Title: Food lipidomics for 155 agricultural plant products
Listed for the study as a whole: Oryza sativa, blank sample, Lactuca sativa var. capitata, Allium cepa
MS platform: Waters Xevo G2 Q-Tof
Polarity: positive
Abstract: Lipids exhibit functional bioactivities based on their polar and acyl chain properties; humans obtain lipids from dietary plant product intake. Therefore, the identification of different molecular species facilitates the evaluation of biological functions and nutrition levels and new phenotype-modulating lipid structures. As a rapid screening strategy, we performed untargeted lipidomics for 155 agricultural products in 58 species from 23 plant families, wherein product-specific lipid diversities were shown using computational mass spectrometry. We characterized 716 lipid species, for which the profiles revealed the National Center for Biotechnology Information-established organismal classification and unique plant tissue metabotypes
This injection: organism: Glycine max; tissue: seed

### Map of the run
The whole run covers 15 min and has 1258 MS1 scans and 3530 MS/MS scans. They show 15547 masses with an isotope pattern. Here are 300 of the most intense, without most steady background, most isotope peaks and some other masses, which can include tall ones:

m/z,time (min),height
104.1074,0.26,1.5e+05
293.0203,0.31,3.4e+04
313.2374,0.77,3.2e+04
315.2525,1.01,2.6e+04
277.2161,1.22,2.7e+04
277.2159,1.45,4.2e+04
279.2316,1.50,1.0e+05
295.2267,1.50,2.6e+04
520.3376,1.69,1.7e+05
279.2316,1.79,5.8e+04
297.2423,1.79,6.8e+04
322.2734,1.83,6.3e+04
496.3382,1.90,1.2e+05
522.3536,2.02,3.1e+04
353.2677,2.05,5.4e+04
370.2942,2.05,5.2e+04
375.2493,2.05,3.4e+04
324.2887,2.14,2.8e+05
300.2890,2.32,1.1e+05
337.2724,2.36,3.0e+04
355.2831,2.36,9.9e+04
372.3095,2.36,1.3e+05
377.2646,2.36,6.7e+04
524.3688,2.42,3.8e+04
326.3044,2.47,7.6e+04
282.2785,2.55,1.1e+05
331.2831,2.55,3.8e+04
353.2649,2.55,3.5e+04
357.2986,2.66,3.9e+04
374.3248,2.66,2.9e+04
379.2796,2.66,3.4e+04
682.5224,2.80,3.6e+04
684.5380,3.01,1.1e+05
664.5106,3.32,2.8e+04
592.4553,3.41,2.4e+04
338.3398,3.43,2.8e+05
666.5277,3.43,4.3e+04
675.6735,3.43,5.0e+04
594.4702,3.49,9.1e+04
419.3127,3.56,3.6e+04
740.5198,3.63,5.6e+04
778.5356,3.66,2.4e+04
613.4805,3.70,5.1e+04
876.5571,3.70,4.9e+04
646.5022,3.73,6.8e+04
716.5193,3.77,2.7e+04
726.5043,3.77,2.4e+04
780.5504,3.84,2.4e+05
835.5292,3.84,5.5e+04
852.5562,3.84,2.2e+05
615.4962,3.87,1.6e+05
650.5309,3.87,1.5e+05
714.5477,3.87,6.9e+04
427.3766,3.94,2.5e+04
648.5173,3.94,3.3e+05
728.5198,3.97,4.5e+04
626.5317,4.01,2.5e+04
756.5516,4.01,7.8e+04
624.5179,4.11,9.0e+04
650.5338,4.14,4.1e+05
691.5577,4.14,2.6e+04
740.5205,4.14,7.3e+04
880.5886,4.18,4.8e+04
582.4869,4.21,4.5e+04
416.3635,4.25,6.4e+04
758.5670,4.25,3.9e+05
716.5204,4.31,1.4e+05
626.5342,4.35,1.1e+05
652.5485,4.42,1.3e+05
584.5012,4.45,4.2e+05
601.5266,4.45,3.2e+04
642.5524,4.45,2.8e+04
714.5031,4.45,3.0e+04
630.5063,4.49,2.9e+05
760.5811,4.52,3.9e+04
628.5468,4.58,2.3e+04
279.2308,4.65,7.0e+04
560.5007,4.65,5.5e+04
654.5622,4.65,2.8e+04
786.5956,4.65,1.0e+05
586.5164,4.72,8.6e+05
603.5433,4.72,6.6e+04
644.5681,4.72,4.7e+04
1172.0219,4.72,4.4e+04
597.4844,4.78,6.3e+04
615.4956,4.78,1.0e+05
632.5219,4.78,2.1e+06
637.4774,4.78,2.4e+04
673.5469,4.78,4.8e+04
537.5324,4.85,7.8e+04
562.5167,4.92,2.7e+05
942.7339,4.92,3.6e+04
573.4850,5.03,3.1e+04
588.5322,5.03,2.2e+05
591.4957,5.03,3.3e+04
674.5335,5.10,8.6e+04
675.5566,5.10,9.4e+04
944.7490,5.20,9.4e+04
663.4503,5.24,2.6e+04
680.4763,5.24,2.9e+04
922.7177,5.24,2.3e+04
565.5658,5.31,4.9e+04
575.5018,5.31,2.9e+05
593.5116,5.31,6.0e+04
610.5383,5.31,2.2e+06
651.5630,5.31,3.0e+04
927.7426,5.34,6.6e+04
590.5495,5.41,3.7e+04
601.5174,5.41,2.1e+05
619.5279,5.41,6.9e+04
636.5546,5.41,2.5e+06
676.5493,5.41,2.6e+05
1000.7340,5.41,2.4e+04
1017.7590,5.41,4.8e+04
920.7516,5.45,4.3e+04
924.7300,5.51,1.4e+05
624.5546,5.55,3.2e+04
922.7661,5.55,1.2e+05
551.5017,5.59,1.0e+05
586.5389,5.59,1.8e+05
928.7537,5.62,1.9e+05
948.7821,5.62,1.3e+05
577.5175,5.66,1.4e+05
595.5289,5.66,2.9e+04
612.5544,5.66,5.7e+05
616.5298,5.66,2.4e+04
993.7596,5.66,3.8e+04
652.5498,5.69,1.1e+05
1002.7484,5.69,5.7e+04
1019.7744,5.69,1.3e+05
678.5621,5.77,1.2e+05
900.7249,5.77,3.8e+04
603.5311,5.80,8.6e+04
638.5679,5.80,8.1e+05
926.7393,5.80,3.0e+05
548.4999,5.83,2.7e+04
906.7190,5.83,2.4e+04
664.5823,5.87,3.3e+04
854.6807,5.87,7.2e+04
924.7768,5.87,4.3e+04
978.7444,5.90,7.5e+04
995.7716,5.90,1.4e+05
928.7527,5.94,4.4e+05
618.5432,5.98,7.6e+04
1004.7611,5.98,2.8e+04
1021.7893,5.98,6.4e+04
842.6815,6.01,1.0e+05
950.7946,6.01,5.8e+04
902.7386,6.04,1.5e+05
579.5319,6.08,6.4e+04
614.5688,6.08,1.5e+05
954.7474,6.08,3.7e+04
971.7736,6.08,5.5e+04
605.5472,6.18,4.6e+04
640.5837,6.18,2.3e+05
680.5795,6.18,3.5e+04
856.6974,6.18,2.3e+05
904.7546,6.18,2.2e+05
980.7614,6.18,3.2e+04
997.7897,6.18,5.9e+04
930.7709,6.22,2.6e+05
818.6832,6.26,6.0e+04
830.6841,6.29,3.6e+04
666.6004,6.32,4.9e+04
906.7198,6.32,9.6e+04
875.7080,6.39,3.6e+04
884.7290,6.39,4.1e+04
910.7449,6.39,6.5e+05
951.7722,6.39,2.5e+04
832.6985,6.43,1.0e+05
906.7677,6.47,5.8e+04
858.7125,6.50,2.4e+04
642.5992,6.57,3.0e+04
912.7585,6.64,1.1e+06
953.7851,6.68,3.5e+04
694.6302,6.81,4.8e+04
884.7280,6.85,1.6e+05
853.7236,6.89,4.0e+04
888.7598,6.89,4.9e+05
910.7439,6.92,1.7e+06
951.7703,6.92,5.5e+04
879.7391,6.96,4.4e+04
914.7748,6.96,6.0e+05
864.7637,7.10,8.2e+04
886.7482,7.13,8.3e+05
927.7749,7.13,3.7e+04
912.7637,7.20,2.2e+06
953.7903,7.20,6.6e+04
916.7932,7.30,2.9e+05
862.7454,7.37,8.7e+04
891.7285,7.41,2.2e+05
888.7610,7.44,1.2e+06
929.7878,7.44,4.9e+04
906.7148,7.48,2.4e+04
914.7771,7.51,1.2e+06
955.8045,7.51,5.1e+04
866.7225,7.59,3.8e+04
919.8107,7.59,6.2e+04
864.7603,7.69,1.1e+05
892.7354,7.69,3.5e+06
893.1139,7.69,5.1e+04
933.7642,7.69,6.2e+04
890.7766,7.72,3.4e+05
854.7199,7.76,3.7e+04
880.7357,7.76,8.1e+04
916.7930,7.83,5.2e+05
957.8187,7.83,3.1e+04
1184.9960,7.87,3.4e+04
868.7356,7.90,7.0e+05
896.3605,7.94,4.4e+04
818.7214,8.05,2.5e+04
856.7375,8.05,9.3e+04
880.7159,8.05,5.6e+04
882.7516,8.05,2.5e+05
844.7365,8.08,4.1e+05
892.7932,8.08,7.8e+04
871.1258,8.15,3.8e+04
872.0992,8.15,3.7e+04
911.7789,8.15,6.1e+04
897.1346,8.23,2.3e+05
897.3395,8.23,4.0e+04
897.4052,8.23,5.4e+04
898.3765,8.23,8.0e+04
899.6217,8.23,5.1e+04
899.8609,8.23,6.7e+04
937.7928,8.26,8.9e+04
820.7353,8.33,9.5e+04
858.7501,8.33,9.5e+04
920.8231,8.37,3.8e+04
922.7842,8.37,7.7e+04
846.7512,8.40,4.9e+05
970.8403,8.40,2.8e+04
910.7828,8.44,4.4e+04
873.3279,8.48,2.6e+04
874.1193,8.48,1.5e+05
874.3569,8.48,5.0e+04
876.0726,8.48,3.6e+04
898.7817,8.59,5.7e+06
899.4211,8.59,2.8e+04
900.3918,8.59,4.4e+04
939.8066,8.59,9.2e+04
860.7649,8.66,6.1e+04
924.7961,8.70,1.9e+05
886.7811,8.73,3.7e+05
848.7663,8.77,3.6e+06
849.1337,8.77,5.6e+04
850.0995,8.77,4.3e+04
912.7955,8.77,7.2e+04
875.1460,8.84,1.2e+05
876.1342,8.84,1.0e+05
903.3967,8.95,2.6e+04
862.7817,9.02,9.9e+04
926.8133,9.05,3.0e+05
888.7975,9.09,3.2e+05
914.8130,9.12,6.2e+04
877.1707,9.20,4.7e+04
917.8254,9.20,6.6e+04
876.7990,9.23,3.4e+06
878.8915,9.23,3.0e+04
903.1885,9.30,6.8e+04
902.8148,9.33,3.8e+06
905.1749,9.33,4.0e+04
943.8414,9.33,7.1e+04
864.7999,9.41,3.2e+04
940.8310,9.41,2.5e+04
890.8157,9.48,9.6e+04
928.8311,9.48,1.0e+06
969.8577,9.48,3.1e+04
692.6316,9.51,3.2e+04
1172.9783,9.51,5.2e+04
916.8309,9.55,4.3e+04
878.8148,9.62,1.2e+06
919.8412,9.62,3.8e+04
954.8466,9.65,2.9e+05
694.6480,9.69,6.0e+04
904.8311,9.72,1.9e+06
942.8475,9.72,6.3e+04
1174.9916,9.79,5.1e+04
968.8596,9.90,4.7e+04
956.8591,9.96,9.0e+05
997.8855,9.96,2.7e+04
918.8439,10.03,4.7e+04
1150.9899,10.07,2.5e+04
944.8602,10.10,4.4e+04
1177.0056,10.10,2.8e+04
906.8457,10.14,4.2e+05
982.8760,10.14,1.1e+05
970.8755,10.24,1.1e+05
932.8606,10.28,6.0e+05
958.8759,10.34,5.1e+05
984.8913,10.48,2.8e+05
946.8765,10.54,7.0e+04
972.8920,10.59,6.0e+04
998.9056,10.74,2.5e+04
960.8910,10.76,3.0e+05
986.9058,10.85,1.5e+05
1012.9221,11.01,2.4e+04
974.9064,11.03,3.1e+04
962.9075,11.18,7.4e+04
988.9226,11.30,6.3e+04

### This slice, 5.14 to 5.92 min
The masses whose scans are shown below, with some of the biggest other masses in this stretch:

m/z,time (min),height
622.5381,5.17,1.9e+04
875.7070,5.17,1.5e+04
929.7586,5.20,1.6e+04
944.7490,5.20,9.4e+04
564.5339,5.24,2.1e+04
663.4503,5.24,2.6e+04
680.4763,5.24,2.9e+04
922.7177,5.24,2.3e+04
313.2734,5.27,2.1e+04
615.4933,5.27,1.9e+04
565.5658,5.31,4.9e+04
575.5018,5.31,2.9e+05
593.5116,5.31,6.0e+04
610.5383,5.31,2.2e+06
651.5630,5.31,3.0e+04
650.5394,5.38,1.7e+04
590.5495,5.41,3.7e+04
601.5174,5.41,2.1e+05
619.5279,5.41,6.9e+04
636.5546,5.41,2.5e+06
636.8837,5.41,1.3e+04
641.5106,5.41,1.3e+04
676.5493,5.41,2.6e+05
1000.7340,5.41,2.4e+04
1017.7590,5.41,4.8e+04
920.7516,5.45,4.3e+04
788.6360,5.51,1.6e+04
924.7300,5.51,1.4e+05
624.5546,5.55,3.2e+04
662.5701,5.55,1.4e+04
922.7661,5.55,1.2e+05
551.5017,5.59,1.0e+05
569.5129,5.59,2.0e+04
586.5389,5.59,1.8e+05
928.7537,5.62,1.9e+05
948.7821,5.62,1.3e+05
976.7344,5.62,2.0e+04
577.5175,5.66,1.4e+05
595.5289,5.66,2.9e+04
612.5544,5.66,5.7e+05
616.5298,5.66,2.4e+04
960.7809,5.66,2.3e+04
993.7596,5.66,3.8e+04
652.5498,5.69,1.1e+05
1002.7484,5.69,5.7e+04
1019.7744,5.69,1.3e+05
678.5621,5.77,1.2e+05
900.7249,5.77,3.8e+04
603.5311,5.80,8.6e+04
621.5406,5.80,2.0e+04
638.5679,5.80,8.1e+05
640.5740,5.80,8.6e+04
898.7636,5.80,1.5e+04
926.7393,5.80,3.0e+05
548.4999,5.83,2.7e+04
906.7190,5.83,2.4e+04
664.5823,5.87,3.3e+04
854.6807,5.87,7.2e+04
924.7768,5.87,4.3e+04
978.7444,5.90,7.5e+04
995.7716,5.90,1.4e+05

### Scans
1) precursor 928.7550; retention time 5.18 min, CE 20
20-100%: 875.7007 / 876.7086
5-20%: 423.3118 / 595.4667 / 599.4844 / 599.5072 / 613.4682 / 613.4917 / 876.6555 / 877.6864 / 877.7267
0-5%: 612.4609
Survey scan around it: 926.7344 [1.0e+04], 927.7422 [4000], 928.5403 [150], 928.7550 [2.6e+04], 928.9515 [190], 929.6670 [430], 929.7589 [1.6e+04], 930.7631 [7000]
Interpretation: Best ion formula, uncertain: C57H102NO8+.

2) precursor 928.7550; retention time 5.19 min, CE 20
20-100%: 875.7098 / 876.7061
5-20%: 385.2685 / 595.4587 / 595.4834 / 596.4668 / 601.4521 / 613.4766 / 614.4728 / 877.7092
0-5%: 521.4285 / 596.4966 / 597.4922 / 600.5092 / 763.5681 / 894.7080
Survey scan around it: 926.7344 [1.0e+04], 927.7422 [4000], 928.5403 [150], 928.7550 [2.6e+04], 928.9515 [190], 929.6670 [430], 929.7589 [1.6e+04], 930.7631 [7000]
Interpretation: Best ion formula, uncertain: C57H102NO8+.
Peak assignments: 876.7061 C56H94NO6+; 875.7098 C57H95O6+ (2 H2O + NH3 lost); 596.4668 C38H62NO4+; 595.4834 C35H65NO6+•; 595.4587 C35H63O7+

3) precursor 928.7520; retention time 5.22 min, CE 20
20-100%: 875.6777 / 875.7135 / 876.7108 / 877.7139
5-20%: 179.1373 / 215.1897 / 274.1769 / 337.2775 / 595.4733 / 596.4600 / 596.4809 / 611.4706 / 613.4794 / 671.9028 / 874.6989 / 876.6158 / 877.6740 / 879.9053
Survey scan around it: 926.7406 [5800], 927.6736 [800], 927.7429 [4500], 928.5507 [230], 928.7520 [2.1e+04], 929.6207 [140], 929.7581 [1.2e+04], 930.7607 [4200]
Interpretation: Best ion formula, uncertain: C57H100NO8+. What was isolated is the M+2 isotope of that ion.

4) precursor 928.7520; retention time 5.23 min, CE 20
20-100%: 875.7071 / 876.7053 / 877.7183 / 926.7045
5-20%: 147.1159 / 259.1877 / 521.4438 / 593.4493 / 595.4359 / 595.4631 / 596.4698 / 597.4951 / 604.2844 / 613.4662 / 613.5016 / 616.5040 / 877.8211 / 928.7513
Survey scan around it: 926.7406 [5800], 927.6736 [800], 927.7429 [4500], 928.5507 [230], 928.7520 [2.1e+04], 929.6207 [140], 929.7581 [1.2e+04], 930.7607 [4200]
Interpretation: Best ion formula, uncertain: C57H100NO8+. What was isolated is the M+2 isotope of that ion.

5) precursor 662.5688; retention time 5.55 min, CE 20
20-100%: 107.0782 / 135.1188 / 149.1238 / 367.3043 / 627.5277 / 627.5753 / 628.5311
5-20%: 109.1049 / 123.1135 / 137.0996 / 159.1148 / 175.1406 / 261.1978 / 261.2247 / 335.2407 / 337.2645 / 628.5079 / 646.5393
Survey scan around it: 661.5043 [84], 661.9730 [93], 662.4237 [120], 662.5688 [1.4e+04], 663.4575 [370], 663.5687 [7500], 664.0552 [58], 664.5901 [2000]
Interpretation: Best ion formula, uncertain: C41H76NO5+. Much of the strong signal is not assigned to this ion.

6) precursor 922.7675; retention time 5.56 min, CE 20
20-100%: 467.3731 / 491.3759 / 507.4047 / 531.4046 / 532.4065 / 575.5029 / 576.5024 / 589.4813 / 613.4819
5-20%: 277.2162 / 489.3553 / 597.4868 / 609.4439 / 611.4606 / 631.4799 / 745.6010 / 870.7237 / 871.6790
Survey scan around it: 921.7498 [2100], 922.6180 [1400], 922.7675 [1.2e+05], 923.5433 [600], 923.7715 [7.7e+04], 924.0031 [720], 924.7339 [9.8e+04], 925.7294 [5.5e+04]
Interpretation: No confident formula. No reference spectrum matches.

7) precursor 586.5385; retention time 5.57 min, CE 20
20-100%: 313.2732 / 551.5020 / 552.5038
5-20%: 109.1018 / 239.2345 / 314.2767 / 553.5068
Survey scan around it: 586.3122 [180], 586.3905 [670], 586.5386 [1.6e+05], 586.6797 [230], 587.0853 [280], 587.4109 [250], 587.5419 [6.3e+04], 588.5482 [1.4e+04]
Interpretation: The fragments point to diacylglycerol: DG 16:0_16:0, C35H68O5, [M+NH4]+.
Peak assignments: 551.5020 C35H67O4+ (H2O + NH3 lost); 313.2732 C19H37O3+; 109.1018 C8H13+

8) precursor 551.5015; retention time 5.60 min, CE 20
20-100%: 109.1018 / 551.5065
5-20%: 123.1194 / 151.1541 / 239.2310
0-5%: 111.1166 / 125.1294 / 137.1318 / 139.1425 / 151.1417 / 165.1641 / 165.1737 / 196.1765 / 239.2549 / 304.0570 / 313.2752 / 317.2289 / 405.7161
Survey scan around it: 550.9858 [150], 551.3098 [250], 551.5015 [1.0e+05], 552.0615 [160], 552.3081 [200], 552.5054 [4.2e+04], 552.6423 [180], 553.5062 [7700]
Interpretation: Elutes with scan 7, and the two masses fit one molecule, C35H68O5, as [M+NH4]+ there and [M+H-H2O]+ here. From this scan alone: Low-mass fragments fit 165.1641 C12H21+, 137.1318 C10H17+, 111.1166 C8H15+, 109.1018 C8H13+. No confident formula. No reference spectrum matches.

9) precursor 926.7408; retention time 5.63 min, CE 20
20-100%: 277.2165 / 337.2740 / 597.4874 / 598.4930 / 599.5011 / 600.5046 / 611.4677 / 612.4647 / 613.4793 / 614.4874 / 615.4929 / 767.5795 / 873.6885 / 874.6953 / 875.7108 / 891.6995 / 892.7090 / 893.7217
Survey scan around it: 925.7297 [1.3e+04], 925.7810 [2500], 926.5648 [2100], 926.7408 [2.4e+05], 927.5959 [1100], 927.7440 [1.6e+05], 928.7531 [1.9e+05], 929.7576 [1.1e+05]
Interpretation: Ion formula C57H100NO8+; adduct and structure open. Class: Glycerolipids.
Peak assignments: 874.6953 C56H92NO6+; 767.5795 C48H79O7+; 614.4874 C39H66O5+•; 613.4793 C39H65O5+; 612.4647 C38H62NO5+; 611.4677 C39H63O5+; 599.5011 C39H67O4+; 597.4874 C39H65O4+; 337.2740 C21H37O3+; 277.2165 C18H29O2+

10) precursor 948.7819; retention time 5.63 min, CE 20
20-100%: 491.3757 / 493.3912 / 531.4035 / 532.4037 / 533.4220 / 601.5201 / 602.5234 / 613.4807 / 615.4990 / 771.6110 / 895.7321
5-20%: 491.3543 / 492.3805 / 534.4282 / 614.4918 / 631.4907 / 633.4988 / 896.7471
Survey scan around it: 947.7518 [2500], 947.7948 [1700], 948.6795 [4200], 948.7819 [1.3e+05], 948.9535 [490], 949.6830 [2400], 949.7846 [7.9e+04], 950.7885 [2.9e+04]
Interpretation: Best ion formula, uncertain: C57H106NO9+.
Peak assignments: 896.7471 C57H100O7+•; 633.4988 C38H67NO6+•; 631.4907 C39H67O6+; 615.4990 C39H67O5+; 614.4918 C39H66O5+•; 601.5201 C39H69O4+; 533.4220 C33H57O5+; 531.4035 C33H55O5+

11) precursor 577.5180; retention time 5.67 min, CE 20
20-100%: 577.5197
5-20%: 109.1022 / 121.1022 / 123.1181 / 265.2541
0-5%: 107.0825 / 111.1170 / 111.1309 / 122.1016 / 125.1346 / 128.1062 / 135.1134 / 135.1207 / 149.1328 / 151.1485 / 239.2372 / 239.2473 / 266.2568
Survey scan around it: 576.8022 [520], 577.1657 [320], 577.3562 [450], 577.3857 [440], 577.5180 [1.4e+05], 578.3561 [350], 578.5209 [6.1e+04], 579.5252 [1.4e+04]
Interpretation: Ion formula C37H69O4+; adduct and structure open. This scan alone may not settle the call.

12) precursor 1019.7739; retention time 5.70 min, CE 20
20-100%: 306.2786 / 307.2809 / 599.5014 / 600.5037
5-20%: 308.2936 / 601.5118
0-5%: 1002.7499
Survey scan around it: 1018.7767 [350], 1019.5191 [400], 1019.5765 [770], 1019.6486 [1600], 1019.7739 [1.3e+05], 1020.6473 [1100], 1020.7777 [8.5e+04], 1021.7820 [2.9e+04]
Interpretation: Likely formula C59H104NO9P ([M+NH4]+, ion C59H108N2O9P+). Class: Glycerophospholipids.
Peak assignments: 1002.7499 C59H105NO9P+ (NH3 lost); 308.2936 C20H38NO+; 306.2786 C20H36NO+

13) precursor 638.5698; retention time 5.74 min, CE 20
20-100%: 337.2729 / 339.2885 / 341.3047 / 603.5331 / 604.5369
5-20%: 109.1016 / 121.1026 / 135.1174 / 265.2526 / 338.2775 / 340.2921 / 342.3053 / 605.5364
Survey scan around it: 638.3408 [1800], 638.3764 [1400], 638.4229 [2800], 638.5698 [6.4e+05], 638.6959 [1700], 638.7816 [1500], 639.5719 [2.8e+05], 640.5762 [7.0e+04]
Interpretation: Level 3: DG 36:2 | C39H72O5 | [M+NH4]+.
Peak assignments: 603.5331 C39H71O4+ (H2O + NH3 lost); 341.3047 C21H41O3+; 339.2885 C21H39O3+; 337.2729 C21H37O3+; 265.2526 C18H33O+; 109.1016 C8H13+

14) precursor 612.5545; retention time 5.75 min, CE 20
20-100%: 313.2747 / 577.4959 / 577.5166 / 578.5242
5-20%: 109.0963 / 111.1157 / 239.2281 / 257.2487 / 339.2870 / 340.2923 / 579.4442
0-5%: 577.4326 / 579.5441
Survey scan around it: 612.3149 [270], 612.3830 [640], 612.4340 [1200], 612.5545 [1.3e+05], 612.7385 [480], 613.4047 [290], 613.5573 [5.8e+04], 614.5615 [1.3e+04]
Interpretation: Level 3: DG 16:0_18:1 | C37H70O5 | [M+NH4]+. Chain lengths come from the fragments; sn-positions and double-bond positions are open.
Peak assignments: 577.5166 C37H69O4+ (H2O + NH3 lost); 313.2747 C19H37O3+; 257.2487 C16H33O2+

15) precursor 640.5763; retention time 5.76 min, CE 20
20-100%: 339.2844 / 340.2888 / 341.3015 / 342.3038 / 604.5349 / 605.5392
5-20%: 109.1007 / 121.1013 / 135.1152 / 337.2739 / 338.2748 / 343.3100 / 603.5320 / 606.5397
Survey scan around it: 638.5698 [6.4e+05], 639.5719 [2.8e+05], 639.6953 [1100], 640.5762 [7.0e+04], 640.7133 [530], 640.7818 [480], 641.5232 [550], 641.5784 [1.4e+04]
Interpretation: Ion formula C39H76NO5+; adduct and structure open. What was isolated is the M+2 isotope of that ion.

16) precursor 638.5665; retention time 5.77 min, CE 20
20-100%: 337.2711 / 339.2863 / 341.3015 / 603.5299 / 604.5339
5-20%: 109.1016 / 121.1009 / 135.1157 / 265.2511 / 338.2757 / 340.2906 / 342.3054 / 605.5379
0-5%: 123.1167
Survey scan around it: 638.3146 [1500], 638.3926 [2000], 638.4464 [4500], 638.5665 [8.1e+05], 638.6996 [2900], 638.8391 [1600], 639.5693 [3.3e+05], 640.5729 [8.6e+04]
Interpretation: Fragments are those of a diacylglycerol. Mass fits DG 36:2, C39H72O5, as [M+NH4]+.
Peak assignments: 265.2511 C18H33O+; 109.1016 C8H13+

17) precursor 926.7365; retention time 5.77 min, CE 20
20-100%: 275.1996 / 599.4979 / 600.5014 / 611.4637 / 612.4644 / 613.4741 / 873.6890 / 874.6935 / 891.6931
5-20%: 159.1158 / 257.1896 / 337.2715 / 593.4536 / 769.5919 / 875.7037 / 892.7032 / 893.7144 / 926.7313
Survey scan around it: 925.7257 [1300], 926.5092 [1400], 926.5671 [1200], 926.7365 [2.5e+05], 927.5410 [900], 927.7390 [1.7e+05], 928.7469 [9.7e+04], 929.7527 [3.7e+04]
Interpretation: Ion formula C57H100NO8+; adduct and structure open. Class: Glycerolipids.
Peak assignments: 893.7144 C56H95NO7+•; 892.7032 C56H94NO7+; 875.7037 C56H93NO6+•; 874.6935 C56H92NO6+; 611.4637 C39H63O5+; 593.4536 C39H61O4+; 275.1996 C18H27O2+; 257.1896 C18H25O+

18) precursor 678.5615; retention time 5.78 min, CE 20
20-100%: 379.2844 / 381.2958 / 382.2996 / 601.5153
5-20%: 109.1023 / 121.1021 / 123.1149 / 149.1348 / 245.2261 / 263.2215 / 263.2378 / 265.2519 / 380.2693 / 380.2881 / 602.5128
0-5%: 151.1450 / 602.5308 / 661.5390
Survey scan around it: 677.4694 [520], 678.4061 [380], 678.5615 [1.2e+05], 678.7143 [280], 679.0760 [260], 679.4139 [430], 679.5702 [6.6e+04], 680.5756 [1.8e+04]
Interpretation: Best ion formula, uncertain: C41H76NO6+. This scan alone may not settle the call. Much of the strong signal is not assigned to this ion.

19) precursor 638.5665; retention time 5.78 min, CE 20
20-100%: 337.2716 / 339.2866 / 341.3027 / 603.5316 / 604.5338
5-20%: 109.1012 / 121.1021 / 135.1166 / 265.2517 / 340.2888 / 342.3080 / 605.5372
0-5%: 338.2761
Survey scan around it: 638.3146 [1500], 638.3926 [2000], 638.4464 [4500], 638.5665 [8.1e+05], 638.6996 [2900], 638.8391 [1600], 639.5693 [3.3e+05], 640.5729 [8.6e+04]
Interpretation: Ion formula C39H76NO5+; adduct and structure open. Class: Glycerolipids.
Peak assignments: 603.5316 C39H71O4+ (H2O + NH3 lost); 265.2517 C18H33O+; 109.1012 C8H13+

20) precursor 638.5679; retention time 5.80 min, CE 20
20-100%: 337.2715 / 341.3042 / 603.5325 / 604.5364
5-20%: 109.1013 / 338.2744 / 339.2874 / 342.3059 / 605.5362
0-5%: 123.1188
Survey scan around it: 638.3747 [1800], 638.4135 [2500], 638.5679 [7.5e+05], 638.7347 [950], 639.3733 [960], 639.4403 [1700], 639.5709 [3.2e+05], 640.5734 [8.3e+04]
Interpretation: diacylglycerol; DG 36:2; C39H72O5; [M+NH4]+.
Peak assignments: 603.5325 C39H71O4+ (H2O + NH3 lost); 341.3042 C21H41O3+; 339.2874 C21H39O3+; 109.1013 C8H13+

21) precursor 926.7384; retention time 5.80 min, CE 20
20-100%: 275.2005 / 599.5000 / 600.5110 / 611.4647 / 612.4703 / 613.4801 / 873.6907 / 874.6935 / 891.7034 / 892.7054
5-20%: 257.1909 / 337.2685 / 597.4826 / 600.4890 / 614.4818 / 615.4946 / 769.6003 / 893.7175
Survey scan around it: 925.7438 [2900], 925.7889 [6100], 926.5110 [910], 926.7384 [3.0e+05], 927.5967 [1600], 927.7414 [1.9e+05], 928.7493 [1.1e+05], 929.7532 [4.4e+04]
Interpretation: Ion formula C57H100NO8+; adduct and structure open. Class: Glycerolipids.
Peak assignments: 892.7054 C56H94NO7+; 891.7034 C57H95O7+ (H2O + NH3 lost); 874.6935 C56H92NO6+; 769.6003 C48H81O7+; 615.4946 C39H67O5+; 613.4801 C39H65O5+; 611.4647 C39H63O5+; 600.5110 C39H68O4+•; 599.5000 C39H67O4+; 275.2005 C18H27O2+; 257.1909 C18H25O+

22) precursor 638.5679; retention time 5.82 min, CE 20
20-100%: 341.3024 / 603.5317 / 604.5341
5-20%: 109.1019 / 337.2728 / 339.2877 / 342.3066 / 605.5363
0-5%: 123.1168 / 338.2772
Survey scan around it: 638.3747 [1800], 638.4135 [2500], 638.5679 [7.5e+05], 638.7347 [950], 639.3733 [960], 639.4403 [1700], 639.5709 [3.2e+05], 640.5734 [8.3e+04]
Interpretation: Level 3: DG 36:2 | C39H72O5 | [M+NH4]+. Only the total of carbons and double bonds is known.
Peak assignments: 603.5317 C39H71O4+ (H2O + NH3 lost); 339.2877 C21H39O3+; 337.2728 C21H37O3+; 109.1019 C8H13+

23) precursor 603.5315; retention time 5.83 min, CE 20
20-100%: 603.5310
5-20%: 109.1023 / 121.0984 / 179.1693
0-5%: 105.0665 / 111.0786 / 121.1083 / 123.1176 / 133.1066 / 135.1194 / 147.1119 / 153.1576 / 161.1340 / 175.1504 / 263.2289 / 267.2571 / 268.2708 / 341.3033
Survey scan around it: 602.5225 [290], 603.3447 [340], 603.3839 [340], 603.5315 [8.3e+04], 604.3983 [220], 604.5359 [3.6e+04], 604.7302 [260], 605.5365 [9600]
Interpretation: Comes out with scan 13, whose fragments include this mass, so it may be a piece broken off in the ion source. Without that clue: Best ion formula, uncertain: C39H71O4+.

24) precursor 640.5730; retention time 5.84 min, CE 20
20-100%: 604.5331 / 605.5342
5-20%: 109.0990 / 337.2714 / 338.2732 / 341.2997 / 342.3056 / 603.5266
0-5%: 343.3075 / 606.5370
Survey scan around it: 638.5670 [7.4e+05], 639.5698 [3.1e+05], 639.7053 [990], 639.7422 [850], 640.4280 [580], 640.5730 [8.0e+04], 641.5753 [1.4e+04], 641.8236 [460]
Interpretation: Best ion formula, uncertain: C39H76NO5+. Class: Glycerolipids. What was isolated is the M+2 isotope of that ion.

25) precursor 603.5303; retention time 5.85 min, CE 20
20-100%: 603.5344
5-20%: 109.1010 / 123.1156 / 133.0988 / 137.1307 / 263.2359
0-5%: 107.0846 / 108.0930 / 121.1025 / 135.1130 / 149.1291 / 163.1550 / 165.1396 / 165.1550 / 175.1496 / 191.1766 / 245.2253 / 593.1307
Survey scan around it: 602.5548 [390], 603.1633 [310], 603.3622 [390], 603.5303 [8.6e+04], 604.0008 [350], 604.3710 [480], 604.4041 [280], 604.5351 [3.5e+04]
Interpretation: Comes out with scan 13, which has this ion among its fragments, so it may be a piece broken off in the ion source. From this scan alone: Best ion formula, uncertain: C39H71O4+.

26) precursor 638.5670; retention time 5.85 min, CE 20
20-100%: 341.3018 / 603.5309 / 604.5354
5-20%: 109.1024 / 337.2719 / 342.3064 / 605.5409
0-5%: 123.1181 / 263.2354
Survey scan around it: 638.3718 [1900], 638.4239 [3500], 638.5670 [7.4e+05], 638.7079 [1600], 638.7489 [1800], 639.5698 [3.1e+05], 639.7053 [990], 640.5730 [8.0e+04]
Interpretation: Ion formula C39H76NO5+; adduct and structure open. This scan alone may not settle the call.

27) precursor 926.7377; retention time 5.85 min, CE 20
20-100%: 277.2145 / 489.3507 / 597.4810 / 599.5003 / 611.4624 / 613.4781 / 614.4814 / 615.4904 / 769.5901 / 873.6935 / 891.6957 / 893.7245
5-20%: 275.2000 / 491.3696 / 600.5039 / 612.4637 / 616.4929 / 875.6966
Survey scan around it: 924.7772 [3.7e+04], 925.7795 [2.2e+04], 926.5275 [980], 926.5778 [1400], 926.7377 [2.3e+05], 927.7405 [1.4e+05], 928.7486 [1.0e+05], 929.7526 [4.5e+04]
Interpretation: Best ion formula, uncertain: C57H100NO8+.

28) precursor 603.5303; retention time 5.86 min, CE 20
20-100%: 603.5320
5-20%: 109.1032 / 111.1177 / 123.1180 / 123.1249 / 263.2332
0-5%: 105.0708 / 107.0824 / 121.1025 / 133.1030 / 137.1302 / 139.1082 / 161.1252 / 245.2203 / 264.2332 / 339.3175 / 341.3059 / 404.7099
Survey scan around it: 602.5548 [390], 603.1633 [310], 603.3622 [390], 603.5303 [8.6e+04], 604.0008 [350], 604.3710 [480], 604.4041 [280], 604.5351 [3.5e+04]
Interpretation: Elutes with scan 13, whose fragments include this mass, so it may be a piece formed before the scan. Going by this scan only: Best ion formula, uncertain: C39H71O4+.

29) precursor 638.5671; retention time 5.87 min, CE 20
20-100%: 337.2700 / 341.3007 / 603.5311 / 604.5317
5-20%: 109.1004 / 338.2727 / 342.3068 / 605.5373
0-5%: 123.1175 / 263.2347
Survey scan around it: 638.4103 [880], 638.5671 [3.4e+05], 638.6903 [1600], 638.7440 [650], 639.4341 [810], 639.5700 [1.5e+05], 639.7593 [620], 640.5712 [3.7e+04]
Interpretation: Ion formula C39H76NO5+; adduct and structure open.
Peak assignments: 603.5311 C39H71O4+ (H2O + NH3 lost); 109.1004 C8H13+

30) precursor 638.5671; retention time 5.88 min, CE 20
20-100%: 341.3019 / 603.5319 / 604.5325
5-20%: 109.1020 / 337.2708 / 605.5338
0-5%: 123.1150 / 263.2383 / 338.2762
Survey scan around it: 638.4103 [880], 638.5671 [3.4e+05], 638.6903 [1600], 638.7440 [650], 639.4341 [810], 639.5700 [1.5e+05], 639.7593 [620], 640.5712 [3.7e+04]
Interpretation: Ion formula C39H76NO5+; adduct and structure open. Class: Glycerolipids. This scan alone may not settle the call.
Peak assignments: 603.5319 C39H71O4+ (H2O + NH3 lost); 263.2383 C18H31O+; 109.1020 C8H13+

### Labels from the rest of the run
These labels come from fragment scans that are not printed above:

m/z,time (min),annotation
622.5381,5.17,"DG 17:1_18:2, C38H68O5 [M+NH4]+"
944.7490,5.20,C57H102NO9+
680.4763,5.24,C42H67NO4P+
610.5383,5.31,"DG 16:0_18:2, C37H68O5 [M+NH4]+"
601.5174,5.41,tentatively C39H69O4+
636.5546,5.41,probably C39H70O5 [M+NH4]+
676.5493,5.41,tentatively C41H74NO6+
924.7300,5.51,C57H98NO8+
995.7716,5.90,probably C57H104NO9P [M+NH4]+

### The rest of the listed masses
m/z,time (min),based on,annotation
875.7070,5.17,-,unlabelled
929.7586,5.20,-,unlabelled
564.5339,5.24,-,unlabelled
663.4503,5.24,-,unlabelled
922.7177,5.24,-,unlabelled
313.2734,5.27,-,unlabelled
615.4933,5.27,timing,probably [M+Na]+ of the molecule that gives 610.5383 (DG 16:0_18:2)
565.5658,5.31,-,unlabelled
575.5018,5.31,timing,probably [M+H-H2O]+ of the molecule that gives 610.5383 (DG 16:0_18:2)
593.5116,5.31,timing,probably [M+H]+ of the molecule that gives 610.5383 (DG 16:0_18:2)
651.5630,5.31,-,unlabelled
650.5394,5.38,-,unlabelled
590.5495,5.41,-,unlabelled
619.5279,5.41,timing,probably [M+H]+ of the molecule that gives 636.5546 (C39H70O5)
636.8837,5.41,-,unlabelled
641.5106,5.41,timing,probably [M+Na]+ of the molecule that gives 636.5546 (C39H70O5)
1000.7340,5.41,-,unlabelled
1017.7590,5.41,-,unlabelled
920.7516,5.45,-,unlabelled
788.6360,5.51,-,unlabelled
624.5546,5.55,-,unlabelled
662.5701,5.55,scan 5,tentatively C41H76NO5+ (the spectrum may be mixed)
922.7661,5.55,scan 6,unlabelled
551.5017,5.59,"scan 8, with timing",probably [M+H-H2O]+ of the molecule that gives 586.5389 (DG 16:0_16:0)
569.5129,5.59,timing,probably [M+H]+ of the molecule that gives 586.5389 (DG 16:0_16:0)
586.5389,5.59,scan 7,"DG 16:0_16:0, C35H68O5 [M+NH4]+"
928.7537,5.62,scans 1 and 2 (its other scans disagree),tentatively C57H102NO8+
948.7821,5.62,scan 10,tentatively C57H106NO9+
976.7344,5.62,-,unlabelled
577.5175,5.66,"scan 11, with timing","C37H69O4+, probably an in-source fragment of the molecule that gives 612.5544 (DG 16:0_18:1)"
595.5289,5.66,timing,probably [M+H]+ of the molecule that gives 612.5544 (DG 16:0_18:1)
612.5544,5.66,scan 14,"DG 16:0_18:1, C37H70O5 [M+NH4]+"
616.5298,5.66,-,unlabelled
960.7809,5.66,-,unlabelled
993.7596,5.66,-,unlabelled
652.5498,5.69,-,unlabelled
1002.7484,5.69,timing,probably [M+H]+ of the molecule that gives 1019.7744 (C59H104NO9P)
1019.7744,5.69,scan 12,probably C59H104NO9P [M+NH4]+
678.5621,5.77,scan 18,tentatively C41H76NO6+ (the spectrum may be mixed)
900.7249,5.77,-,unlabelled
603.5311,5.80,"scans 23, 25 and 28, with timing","C39H71O4+, probably an in-source fragment of the molecule that gives 638.5679 (DG 36:2)"
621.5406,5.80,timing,probably [M+H]+ of the molecule that gives 638.5679 (DG 36:2)
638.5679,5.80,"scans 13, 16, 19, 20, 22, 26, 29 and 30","DG 36:2, C39H72O5 [M+NH4]+"
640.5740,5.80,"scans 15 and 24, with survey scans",probably an isotope peak of 638.5679
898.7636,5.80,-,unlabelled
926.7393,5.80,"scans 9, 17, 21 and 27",C57H100NO8+
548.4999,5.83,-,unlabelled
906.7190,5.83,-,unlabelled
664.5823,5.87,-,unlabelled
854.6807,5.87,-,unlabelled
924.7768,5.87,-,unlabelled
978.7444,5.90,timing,probably [M+H]+ of the molecule that gives 995.7716 (C57H104NO9P)

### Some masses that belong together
- At 5.31 min, 4 masses probably come from one molecule, DG 16:0_18:2 (C37H68O5): 610.5383 [M+NH4]+, 593.5116 [M+H]+, 615.4933 [M+Na]+ and 575.5018 [M+H-H2O]+.
- At 5.41 min, 3 masses probably come from one molecule, C39H70O5: 636.5546 [M+NH4]+, 619.5279 [M+H]+ and 641.5106 [M+Na]+.
- At 5.59 min, 3 masses probably come from one molecule, DG 16:0_16:0 (C35H68O5): 586.5389 [M+NH4]+, 569.5129 [M+H]+ and 551.5017 [M+H-H2O]+.
- At 5.66 min, 3 masses probably come from one molecule, DG 16:0_18:1 (C37H70O5): 612.5544 [M+NH4]+, 595.5289 [M+H]+ and 577.5175 fragment.
- At 5.69 min, 2 masses probably come from one molecule, C59H104NO9P: 1019.7744 [M+NH4]+ and 1002.7484 [M+H]+.
- At 5.80 min, 3 masses probably come from one molecule, DG 36:2 (C39H72O5): 638.5679 [M+NH4]+, 621.5406 [M+H]+ and 603.5311 fragment.
- At 5.90 min, 2 masses probably come from one molecule, C57H104NO9P: 995.7716 [M+NH4]+ and 978.7444 [M+H]+.